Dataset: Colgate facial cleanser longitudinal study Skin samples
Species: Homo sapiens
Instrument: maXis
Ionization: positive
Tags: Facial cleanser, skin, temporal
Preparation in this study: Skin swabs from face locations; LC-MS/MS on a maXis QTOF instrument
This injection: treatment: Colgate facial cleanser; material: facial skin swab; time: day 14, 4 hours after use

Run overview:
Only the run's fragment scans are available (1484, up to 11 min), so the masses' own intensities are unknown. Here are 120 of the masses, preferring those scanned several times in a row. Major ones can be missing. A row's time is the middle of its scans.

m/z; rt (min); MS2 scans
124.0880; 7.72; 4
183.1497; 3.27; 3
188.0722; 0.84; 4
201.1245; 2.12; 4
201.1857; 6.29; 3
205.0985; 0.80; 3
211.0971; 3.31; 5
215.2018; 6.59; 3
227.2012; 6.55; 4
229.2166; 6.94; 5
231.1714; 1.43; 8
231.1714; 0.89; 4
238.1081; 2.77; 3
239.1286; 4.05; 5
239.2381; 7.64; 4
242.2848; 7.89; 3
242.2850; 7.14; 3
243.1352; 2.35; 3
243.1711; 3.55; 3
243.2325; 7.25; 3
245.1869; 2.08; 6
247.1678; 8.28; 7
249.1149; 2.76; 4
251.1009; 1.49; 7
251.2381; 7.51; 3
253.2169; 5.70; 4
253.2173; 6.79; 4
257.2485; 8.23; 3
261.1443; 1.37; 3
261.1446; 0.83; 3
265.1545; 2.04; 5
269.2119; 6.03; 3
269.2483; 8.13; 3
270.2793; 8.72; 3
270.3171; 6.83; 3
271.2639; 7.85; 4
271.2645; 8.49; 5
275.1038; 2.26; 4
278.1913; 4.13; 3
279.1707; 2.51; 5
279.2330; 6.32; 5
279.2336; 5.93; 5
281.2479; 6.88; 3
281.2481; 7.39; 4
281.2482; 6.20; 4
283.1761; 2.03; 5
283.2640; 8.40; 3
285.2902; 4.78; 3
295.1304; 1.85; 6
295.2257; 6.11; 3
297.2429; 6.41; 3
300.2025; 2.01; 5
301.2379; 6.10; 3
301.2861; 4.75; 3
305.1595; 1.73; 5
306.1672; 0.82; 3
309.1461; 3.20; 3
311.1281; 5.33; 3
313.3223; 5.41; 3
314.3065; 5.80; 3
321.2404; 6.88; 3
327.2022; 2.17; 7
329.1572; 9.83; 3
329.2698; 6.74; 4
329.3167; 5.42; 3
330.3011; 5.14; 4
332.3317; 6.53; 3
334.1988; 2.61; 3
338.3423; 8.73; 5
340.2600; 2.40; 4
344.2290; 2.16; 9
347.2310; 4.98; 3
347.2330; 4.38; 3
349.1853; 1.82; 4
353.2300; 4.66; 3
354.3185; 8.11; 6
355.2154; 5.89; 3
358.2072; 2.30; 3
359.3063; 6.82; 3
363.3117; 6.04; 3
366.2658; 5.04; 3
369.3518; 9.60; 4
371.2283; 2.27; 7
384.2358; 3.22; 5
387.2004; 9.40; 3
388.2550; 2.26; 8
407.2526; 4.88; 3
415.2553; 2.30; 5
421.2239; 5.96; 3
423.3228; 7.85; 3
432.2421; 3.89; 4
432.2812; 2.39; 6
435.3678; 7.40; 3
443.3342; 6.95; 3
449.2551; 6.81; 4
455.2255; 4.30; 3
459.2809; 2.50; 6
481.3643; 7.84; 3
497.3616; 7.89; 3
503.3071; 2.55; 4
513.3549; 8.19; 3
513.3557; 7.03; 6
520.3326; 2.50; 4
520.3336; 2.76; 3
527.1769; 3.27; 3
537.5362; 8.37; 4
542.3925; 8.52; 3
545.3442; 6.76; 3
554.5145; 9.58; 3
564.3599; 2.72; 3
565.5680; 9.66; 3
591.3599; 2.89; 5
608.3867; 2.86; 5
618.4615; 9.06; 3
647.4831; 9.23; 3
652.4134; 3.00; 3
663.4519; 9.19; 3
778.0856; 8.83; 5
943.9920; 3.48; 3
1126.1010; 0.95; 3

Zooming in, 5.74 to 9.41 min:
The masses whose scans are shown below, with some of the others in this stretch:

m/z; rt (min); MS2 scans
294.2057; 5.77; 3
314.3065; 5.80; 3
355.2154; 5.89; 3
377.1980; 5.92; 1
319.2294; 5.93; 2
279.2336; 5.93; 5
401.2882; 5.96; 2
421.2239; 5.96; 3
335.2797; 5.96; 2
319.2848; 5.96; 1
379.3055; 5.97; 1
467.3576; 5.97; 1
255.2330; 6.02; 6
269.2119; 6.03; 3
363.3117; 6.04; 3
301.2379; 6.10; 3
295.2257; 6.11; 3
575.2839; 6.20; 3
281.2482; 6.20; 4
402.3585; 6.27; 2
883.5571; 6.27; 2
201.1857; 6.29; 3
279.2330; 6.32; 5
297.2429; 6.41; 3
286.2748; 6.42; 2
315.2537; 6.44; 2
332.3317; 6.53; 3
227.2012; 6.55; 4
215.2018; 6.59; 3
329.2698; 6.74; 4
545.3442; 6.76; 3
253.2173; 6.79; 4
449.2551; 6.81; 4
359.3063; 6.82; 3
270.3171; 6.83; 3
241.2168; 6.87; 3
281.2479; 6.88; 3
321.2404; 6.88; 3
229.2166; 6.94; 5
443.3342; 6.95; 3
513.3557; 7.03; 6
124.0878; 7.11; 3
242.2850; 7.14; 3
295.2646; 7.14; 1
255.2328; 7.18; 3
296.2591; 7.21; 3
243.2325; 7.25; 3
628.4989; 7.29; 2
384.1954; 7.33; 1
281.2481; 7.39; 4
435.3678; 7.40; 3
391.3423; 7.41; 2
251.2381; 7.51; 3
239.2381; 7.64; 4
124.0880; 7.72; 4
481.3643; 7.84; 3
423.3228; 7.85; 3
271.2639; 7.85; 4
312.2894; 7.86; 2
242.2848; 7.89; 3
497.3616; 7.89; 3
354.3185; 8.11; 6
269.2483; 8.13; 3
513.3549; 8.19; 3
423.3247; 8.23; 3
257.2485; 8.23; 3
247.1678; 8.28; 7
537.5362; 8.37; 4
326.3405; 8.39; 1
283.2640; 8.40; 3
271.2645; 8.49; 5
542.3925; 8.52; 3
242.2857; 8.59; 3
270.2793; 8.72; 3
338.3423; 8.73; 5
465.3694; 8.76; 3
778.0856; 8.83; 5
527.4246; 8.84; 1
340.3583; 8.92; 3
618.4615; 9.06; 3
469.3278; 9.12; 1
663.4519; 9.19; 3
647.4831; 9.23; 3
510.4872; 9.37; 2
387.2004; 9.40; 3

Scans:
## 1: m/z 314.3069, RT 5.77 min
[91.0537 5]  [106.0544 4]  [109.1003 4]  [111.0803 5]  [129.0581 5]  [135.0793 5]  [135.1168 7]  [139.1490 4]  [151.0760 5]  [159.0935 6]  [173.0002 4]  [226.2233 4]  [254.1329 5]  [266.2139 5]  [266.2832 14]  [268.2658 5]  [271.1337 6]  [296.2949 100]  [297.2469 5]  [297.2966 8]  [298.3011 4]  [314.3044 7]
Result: Tentative composition C19H40NO2+. A better scan would help confirm this. Confidence 0.76.
Peaks: 91.0537 = C7H7+; 109.1003 = C8H13+; 111.0803 = C7H11O+; 135.1168 = C10H15+; 139.1490 = C10H19+; 266.2832 = C18H36N+; 296.2949 = C19H38NO+; 314.3044 = precursor

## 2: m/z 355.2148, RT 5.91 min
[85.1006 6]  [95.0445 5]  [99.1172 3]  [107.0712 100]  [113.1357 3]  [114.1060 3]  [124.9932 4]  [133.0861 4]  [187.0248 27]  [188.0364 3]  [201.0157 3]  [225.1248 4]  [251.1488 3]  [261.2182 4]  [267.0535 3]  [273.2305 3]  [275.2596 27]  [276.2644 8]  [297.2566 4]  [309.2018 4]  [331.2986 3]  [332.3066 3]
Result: Likely 2-(2-dodecoxyethoxy)ethyl hydrogen sulfate, CCCCCCCCCCCCOCCOCCOS(=O)(=O)O or a close isomer (C16H34O6S, [M+H]+). Confidence 0.72. Class: Organic sulfuric acids and derivatives.
Peaks: 85.1006 = C6H13+; 107.0712 = C4H11O3+; 133.0861 = C6H13O3+; 275.2596 = C16H35O3+

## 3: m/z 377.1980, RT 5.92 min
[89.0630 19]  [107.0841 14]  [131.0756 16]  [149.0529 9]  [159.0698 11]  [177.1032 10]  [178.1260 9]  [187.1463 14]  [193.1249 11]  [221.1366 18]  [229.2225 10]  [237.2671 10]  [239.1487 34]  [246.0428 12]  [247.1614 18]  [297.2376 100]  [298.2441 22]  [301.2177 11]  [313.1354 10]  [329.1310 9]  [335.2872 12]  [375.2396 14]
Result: Comes out with scan 2, and the two masses fit one molecule, C16H34O6S, as [M+H]+ there and [M+Na]+ here. So this ion is probably C16H34NaO6S+.
Ranked candidates for C16H34O6S [M+Na]+: 2-(2-dodecoxyethoxy)ethyl hydrogen sulfate, CCCCCCCCCCCCOCCOCCOS(=O)(=O)O 33%; not listed 67%
Peaks: 193.1249 = C9H21O2S+; 239.1487 = C10H23O6+; 297.2376 = C16H34NaO3+

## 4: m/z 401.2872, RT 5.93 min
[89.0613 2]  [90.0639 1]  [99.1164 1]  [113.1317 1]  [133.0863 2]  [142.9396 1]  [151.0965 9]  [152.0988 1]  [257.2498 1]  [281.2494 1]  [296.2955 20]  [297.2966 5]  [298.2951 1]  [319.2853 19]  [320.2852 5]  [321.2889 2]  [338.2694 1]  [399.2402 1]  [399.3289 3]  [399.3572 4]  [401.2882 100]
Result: The ion is C20H42NaO6+. Another ion of the same compound would help confirm this.

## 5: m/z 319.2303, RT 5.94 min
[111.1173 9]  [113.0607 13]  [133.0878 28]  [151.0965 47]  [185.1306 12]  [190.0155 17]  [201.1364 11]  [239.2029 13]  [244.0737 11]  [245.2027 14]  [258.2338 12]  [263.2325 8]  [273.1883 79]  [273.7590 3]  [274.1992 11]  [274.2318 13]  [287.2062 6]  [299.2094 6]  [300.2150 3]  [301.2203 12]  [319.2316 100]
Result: Neutral losses: H2O to 301.2203, C2H6O to 273.1883. Low-mass fragments fit 113.0607 C6H9O2+, 111.1173 C8H15+.

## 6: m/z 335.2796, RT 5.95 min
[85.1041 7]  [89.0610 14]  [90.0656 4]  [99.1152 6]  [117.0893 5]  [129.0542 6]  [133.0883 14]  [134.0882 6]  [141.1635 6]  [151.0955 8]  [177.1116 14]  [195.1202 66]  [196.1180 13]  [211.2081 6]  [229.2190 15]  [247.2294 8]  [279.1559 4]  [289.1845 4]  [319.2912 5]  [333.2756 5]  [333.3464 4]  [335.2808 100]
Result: Likely formula C18H38O5 ([M+H]+, ion C18H39O5+).

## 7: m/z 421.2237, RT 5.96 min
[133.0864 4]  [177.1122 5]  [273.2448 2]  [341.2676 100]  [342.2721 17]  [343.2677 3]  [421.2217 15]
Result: Likely 2-[2-(2-dodecoxyethoxy)ethoxy]ethyl hydrogen sulfate, CCCCCCCCCCCCOCCOCCOCCOS(=O)(=O)O or a close isomer (C18H38O7S, [M+Na]+). Confidence 0.72.
Peaks: 177.1122 = C8H17O4+; 341.2676 = C18H38NaO4+; 421.2217 = precursor

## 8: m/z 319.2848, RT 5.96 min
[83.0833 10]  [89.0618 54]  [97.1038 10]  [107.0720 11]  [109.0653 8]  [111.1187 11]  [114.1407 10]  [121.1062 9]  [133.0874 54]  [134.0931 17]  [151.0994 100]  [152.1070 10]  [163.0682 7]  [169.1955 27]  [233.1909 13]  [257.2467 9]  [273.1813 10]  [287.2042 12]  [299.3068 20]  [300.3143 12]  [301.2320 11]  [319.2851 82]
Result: Likely formula C18H38O4 ([M+H]+, ion C18H39O4+). Much of the strong signal is not assigned to this ion.

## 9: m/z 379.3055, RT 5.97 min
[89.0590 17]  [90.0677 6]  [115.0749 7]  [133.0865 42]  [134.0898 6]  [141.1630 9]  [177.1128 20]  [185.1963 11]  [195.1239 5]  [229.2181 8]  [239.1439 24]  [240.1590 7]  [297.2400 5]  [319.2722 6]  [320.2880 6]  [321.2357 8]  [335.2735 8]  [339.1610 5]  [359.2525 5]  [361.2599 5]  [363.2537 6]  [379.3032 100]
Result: The ion is C20H43O6+. A better scan would help confirm this.

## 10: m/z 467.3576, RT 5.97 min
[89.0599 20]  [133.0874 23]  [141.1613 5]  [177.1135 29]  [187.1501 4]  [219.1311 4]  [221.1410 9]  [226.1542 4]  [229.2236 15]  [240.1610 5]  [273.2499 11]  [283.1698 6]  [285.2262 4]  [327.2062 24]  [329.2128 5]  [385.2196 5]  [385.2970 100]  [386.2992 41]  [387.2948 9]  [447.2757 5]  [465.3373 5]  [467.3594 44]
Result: Likely formula C24H50O8 ([M+H]+, ion C24H51O8+). A better scan would help confirm this. Confidence 0.74.
Ranked candidates for C24H50O8 [M+H]+: CCCCCCCCCCOCCOCCOCCOCCOCCOCCOCCO 15%; OCCOCCOCCOCCCCCCCCCCCCOCCOCCOCCO 4%; CCCCCCCCCCC(O)COCCOCCOCCOCCOCCOCCO 4%; CC(C)CCCCCCCOCCOCCOCCOCCOCCOCCOCCO 3%; OCCCCCCCCCCCCOCCOCCOCCOCCOCCOCCO 3%; not listed 71%
Peaks: 89.0599 = C4H9O2+; 385.2970 = C22H41O5+; 467.3594 = precursor

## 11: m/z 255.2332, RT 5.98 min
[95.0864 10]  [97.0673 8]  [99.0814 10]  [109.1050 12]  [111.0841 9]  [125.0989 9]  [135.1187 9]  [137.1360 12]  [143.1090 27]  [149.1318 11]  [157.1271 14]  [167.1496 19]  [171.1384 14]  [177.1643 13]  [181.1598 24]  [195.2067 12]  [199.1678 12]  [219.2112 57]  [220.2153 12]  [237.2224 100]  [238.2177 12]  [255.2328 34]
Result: The ion is C16H31O2+. Confidence 0.92.
Peaks: 95.0864 = C7H11+; 99.0814 = C6H11O+; 171.1384 = C10H19O2+; 177.1643 = C13H21+; 181.1598 = C12H21O+; 199.1678 = C12H23O2+; 219.2112 = C16H27+; 237.2224 = C16H29O+; 255.2328 = precursor

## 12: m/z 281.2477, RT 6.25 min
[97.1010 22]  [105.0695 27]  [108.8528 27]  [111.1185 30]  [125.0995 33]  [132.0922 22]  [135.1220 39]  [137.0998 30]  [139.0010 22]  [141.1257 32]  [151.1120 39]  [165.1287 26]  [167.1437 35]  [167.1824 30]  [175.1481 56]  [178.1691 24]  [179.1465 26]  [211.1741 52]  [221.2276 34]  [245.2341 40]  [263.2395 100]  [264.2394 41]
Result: Tentative composition C18H33O2+. Much of the strong signal is not assigned to this ion.

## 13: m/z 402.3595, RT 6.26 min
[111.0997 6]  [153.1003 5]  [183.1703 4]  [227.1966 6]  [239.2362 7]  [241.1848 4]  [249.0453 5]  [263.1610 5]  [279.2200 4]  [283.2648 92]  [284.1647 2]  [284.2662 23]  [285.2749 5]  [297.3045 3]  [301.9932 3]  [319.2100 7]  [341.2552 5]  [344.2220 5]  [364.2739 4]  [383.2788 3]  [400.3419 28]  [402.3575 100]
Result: Tentatively 2-hexadecanoyloxyethyl-bis(2-hydroxyethyl)-methylazanium, CCCCCCCCCCCCCCCC(=O)OCC[N+](C)(CCO)CCO or a related isomer (C23H48NO4, [M]+). A better scan would help confirm this. Confidence 0.64.
Peaks: 239.2362 = C16H31O+; 283.2648 = C18H35O2+; 402.3575 = precursor

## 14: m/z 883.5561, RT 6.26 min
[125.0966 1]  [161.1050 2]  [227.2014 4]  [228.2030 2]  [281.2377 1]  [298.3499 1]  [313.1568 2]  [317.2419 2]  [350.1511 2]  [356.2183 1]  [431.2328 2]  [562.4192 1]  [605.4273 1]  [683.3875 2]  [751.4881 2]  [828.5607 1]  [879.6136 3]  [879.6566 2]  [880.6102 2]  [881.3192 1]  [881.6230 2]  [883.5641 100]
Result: Tentative composition C42H84NaO17+. Another ion of the same compound would help confirm this.

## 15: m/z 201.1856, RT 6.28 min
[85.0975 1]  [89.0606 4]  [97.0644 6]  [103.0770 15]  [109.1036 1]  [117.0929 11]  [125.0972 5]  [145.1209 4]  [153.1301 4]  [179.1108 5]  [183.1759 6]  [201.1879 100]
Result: Neutral losses: H2O to 183.1759. Low-mass fragments fit 89.0606 C4H9O2+. Often a marker: 89.0606 (polyethylene glycol unit); isomers are possible.

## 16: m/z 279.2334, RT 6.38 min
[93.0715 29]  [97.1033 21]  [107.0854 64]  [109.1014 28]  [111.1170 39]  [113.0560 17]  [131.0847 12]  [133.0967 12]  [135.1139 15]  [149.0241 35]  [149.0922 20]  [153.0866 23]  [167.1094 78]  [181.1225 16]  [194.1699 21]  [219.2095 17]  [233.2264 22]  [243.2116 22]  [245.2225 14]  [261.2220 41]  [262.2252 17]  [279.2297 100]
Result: Tentative composition C18H31O2+.

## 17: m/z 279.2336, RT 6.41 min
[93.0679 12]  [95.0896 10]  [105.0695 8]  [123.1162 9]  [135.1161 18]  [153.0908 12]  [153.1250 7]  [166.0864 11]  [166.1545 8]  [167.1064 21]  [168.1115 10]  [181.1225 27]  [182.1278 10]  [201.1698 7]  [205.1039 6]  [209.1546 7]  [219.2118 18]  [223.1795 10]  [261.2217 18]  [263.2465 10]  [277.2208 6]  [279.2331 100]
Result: The ion is C18H31O2+. A better scan would help confirm this.

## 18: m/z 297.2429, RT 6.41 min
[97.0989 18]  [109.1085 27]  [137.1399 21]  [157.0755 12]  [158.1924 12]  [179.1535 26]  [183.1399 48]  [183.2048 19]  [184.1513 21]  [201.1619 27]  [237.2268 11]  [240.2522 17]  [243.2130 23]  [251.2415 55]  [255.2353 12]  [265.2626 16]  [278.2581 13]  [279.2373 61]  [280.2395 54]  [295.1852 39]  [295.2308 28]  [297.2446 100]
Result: Tentative composition C18H33O3+. Much of the strong signal is not assigned to this ion.

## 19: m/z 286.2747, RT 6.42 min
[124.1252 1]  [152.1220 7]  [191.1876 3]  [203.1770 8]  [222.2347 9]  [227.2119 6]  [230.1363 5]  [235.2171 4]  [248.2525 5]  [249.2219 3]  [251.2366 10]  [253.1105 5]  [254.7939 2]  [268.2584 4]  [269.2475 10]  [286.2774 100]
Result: Tentative formulas, best first: C17H36NO2+ 0.47. Neutral losses: NH3 to 269.2475, H2O + NH3 to 251.2366.

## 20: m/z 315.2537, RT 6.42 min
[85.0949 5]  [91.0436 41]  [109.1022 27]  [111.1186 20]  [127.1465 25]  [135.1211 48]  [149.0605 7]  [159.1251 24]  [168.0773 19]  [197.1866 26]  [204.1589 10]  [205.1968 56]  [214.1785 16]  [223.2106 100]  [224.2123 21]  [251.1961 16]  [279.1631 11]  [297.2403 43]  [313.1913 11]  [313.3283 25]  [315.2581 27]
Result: The ion is C18H35O4+. A better scan would help confirm this. Much of the strong signal is not assigned to this ion.

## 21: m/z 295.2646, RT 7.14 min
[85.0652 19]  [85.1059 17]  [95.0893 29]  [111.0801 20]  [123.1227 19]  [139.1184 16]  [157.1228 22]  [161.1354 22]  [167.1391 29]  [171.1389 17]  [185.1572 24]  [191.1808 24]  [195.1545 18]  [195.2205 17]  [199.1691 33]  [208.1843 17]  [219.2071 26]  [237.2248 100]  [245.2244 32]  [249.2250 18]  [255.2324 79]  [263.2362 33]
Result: Tentative composition C19H35O2+. A better scan would help confirm this. Much of the strong signal is not assigned to this ion.

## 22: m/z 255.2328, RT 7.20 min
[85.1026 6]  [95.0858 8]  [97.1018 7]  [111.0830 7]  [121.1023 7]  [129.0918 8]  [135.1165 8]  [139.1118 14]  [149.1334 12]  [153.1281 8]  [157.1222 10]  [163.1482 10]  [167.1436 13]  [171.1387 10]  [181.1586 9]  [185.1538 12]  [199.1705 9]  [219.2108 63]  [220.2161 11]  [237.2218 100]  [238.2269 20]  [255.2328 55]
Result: The ion is C16H31O2+. Confidence 1.00.
Peaks: 95.0858 = C7H11+; 97.1018 = C7H13+; 121.1023 = C9H13+; 129.0918 = C7H13O2+; 135.1165 = C10H15+; 139.1118 = C9H15O+; 153.1281 = C10H17O+; 157.1222 = C9H17O2+; 167.1436 = C11H19O+; 171.1387 = C10H19O2+; 181.1586 = C12H21O+; 185.1538 = C11H21O2+; 199.1705 = C12H23O2+; 219.2108 = C16H27+; 237.2218 = C16H29O+; 255.2328 = precursor

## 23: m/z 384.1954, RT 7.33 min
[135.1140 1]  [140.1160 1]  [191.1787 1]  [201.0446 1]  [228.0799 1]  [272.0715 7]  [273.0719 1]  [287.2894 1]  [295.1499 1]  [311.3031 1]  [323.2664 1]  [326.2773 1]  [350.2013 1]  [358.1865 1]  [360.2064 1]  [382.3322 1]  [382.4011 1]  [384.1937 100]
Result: Tentative composition C24H27NNaO2+. Another ion of the same compound would help confirm this.

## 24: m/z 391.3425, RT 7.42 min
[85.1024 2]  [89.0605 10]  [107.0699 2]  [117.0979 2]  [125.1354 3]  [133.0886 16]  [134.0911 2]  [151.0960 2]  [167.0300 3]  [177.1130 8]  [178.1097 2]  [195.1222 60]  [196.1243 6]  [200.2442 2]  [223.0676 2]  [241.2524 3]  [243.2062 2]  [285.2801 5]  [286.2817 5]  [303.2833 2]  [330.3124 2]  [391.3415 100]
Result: Likely formula C22H46O5 ([M+H]+, ion C22H47O5+). Confidence 0.95. Class: Organooxygen compounds.
Ranked candidates for C22H46O5 [M+H]+: 2-[2-[2-(2-tetradecoxyethoxy)ethoxy]ethoxy]ethanol, CCCCCCCCCCCCCCOCCOCCOCCOCCO 58%; not listed 42%
Peaks: 195.1222 = C8H19O5+; 241.2524 = C16H33O+; 285.2801 = C18H37O2+; 391.3415 = precursor

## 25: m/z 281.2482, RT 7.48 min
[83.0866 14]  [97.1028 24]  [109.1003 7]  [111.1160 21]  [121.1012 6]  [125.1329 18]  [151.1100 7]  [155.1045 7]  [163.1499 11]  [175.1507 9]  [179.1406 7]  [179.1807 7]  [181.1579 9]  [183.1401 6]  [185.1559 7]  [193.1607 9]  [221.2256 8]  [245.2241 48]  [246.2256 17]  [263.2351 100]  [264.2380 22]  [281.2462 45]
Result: Likely formula C18H32O2 ([M+H]+, ion C18H33O2+). Confidence 0.98.
Peaks: 83.0866 = C6H11+; 109.1003 = C8H13+; 111.1160 = C8H15+; 121.1012 = C9H13+; 125.1329 = C9H17+; 181.1579 = C12H21O+; 221.2256 = C16H29+; 245.2241 = C18H29+; 263.2351 = C18H31O+; 281.2462 = precursor

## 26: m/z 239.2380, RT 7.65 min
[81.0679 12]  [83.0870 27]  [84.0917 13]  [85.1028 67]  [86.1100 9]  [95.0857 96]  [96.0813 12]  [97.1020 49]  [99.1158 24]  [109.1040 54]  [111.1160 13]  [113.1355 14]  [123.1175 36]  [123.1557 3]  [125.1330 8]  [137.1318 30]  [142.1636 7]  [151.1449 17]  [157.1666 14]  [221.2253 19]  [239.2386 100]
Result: The ion is C16H31O+. Confidence 1.00. Class: Fatty Acyls.
Peaks: 95.0857 = C7H11+; 97.1020 = C7H13+; 99.1158 = C7H15+; 111.1160 = C8H15+; 123.1175 = C9H15+; 125.1330 = C9H17+; 137.1318 = C10H17+; 221.2253 = C16H29+; 239.2386 = precursor

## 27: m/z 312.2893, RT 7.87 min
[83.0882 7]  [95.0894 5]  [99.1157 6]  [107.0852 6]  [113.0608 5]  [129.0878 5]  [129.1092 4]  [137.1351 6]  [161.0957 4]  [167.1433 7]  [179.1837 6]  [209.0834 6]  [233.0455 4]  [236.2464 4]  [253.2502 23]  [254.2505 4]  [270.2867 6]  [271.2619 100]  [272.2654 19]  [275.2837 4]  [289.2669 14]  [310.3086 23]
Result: The ion is C19H38NO2+. Confidence 0.91.
Peaks: 99.1157 = C7H15+; 107.0852 = C8H11+; 113.0608 = C6H9O2+; 167.1433 = C11H19O+; 253.2502 = C17H33O+; 271.2619 = C17H35O2+

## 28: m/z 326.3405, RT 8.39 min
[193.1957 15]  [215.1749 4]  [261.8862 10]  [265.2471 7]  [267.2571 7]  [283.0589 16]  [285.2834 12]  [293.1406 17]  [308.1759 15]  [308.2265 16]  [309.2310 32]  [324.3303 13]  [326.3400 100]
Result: Tentative composition C21H44NO+. A better scan would help confirm this.

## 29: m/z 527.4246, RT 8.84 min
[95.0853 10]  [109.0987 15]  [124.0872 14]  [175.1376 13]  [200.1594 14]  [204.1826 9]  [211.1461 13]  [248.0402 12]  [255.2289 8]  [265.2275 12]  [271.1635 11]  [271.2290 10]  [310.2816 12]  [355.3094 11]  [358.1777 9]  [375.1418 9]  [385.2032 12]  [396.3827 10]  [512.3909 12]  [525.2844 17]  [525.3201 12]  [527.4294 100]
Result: Tentative composition C29H60NaO6+. Another ion of the same compound would help confirm this.

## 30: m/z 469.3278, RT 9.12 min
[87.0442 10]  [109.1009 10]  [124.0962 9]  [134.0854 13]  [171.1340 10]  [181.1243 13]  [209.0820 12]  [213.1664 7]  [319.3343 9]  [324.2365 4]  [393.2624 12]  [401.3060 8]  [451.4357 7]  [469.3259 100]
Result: The ion is C28H46NaO4+. Another ion of the same compound would help confirm this.

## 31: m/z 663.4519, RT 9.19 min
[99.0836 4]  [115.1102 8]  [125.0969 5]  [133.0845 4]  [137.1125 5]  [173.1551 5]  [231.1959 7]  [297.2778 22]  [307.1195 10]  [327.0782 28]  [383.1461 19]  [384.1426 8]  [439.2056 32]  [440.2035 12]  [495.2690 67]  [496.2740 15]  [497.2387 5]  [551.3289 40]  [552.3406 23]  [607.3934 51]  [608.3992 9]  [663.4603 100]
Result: Formula C42H63O4P, ion [M+H]+. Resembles Tris(2,4-di-tert-butylphenyl)phosphate (CC(C)(C)c1ccc(OP(=O)(Oc2ccc(C(C)(C)C)cc2C(C)(C)C)Oc2ccc(C(C)(C)C)cc2C(C)(C)C)c(C(C)(C)C)c1) but not peak for peak; possibly an isomer. Class: Organic acids and derivatives / Organic phosphoric acids and derivatives.
Peaks: 439.2056 = C26H32O4P+; 495.2690 = C30H40O4P+; 551.3289 = C34H48O4P+; 607.3934 = C38H56O4P+; 663.4603 = precursor

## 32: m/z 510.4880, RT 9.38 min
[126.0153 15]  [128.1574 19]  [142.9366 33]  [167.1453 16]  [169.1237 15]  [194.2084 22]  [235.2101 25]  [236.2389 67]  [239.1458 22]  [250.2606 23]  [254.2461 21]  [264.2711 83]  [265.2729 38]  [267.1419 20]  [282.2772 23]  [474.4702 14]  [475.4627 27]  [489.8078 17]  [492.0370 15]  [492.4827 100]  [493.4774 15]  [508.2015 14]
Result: ceramide; Cer 32:1;O2; C32H63NO3; [M+H]+.
Peaks: 236.2389 = C16H30N+; 254.2461 = C16H32NO+; 282.2772 = C18H36NO+

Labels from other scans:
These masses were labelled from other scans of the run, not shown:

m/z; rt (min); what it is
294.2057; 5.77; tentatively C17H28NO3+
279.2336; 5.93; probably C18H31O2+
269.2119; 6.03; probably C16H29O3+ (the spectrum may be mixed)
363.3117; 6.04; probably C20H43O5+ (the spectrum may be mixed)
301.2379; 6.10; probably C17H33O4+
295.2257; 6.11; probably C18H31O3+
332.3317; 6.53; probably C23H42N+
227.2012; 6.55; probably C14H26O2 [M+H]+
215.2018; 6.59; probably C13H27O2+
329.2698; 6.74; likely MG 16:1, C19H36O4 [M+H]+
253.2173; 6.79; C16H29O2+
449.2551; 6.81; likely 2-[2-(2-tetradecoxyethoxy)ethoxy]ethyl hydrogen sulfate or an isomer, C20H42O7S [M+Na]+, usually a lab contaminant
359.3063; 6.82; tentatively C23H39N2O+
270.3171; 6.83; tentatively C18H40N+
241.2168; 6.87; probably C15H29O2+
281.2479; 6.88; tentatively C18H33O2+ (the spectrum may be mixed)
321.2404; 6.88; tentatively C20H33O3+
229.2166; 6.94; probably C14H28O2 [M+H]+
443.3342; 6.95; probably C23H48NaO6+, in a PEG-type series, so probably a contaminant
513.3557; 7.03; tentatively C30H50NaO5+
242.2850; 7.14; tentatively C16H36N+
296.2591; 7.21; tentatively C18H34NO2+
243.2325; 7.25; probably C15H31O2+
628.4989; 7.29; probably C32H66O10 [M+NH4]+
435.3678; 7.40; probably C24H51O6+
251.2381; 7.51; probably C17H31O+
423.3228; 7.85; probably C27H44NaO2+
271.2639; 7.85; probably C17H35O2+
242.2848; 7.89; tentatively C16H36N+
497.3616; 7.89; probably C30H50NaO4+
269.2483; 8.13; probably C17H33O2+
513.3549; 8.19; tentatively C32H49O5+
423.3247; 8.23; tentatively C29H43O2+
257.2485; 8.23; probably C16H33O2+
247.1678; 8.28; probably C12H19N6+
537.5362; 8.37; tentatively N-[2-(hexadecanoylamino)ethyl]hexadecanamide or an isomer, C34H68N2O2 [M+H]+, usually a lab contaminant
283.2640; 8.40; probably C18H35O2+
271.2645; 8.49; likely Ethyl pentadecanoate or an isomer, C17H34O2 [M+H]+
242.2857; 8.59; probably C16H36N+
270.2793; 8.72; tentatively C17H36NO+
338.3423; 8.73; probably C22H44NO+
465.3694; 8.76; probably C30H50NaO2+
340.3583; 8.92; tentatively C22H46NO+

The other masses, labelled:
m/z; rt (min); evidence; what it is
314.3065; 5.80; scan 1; tentatively C19H40NO2+
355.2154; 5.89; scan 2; likely 2-(2-dodecoxyethoxy)ethyl hydrogen sulfate or an isomer, C16H34O6S [M+H]+, usually a lab contaminant
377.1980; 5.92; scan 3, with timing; probably [M+Na]+ of the molecule that gives 355.2154 (likely 2-(2-dodecoxyethoxy)ethyl hydrogen sulfate or an isomer), usually a lab contaminant
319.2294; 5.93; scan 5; unknown
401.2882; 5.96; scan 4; probably C20H42NaO6+
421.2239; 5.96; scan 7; likely 2-[2-(2-dodecoxyethoxy)ethoxy]ethyl hydrogen sulfate or an isomer, C18H38O7S [M+Na]+, usually a lab contaminant
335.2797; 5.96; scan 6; probably C18H38O5 [M+H]+
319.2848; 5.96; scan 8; probably C18H38O4 [M+H]+ (the spectrum may be mixed)
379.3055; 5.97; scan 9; probably C20H43O6+
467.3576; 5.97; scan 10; probably C24H50O8 [M+H]+
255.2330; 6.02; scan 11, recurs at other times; C16H31O2+ (perhaps background, or a peak's tail)
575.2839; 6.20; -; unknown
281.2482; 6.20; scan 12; tentatively C18H33O2+ (the spectrum may be mixed)
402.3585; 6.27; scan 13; tentatively 2-hexadecanoyloxyethyl-bis(2-hydroxyethyl)-methylazanium or an isomer, C23H48NO4 [M]+, usually a lab contaminant
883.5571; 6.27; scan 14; tentatively C42H84NaO17+
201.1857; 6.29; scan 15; unknown
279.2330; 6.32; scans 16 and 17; tentatively C18H31O2+
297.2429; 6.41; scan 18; tentatively C18H33O3+ (the spectrum may be mixed)
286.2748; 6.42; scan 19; unknown
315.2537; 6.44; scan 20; probably C18H35O4+ (the spectrum may be mixed)
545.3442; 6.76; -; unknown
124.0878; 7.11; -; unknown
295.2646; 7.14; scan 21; tentatively C19H35O2+ (the spectrum may be mixed)
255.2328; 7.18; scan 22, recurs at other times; C16H31O2+ (perhaps background, or a peak's tail)
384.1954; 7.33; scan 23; tentatively C24H27NNaO2+
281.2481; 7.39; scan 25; probably C18H32O2 [M+H]+
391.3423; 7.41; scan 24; probably C22H46O5 [M+H]+
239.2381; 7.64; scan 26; C16H31O+
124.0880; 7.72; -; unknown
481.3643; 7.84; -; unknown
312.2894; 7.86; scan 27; C19H38NO2+
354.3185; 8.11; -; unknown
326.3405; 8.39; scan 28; tentatively C21H44NO+
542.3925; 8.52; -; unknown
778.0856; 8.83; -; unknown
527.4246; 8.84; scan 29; tentatively C29H60NaO6+
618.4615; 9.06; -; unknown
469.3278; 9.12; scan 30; probably C28H46NaO4+
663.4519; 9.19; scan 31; tentatively Tris(2,4-di-tert-butylphenyl)phosphate or an isomer, C42H63O4P [M+H]+, usually a lab contaminant
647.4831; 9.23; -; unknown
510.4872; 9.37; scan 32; Cer 32:1;O2, C32H63NO3 [M+H]+
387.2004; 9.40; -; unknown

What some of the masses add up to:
- At 5.89 min, 2 masses probably come from one molecule, likely 2-(2-dodecoxyethoxy)ethyl hydrogen sulfate or an isomer (C16H34O6S), usually a lab contaminant: 355.2154 [M+H]+ and 377.1980 [M+Na]+.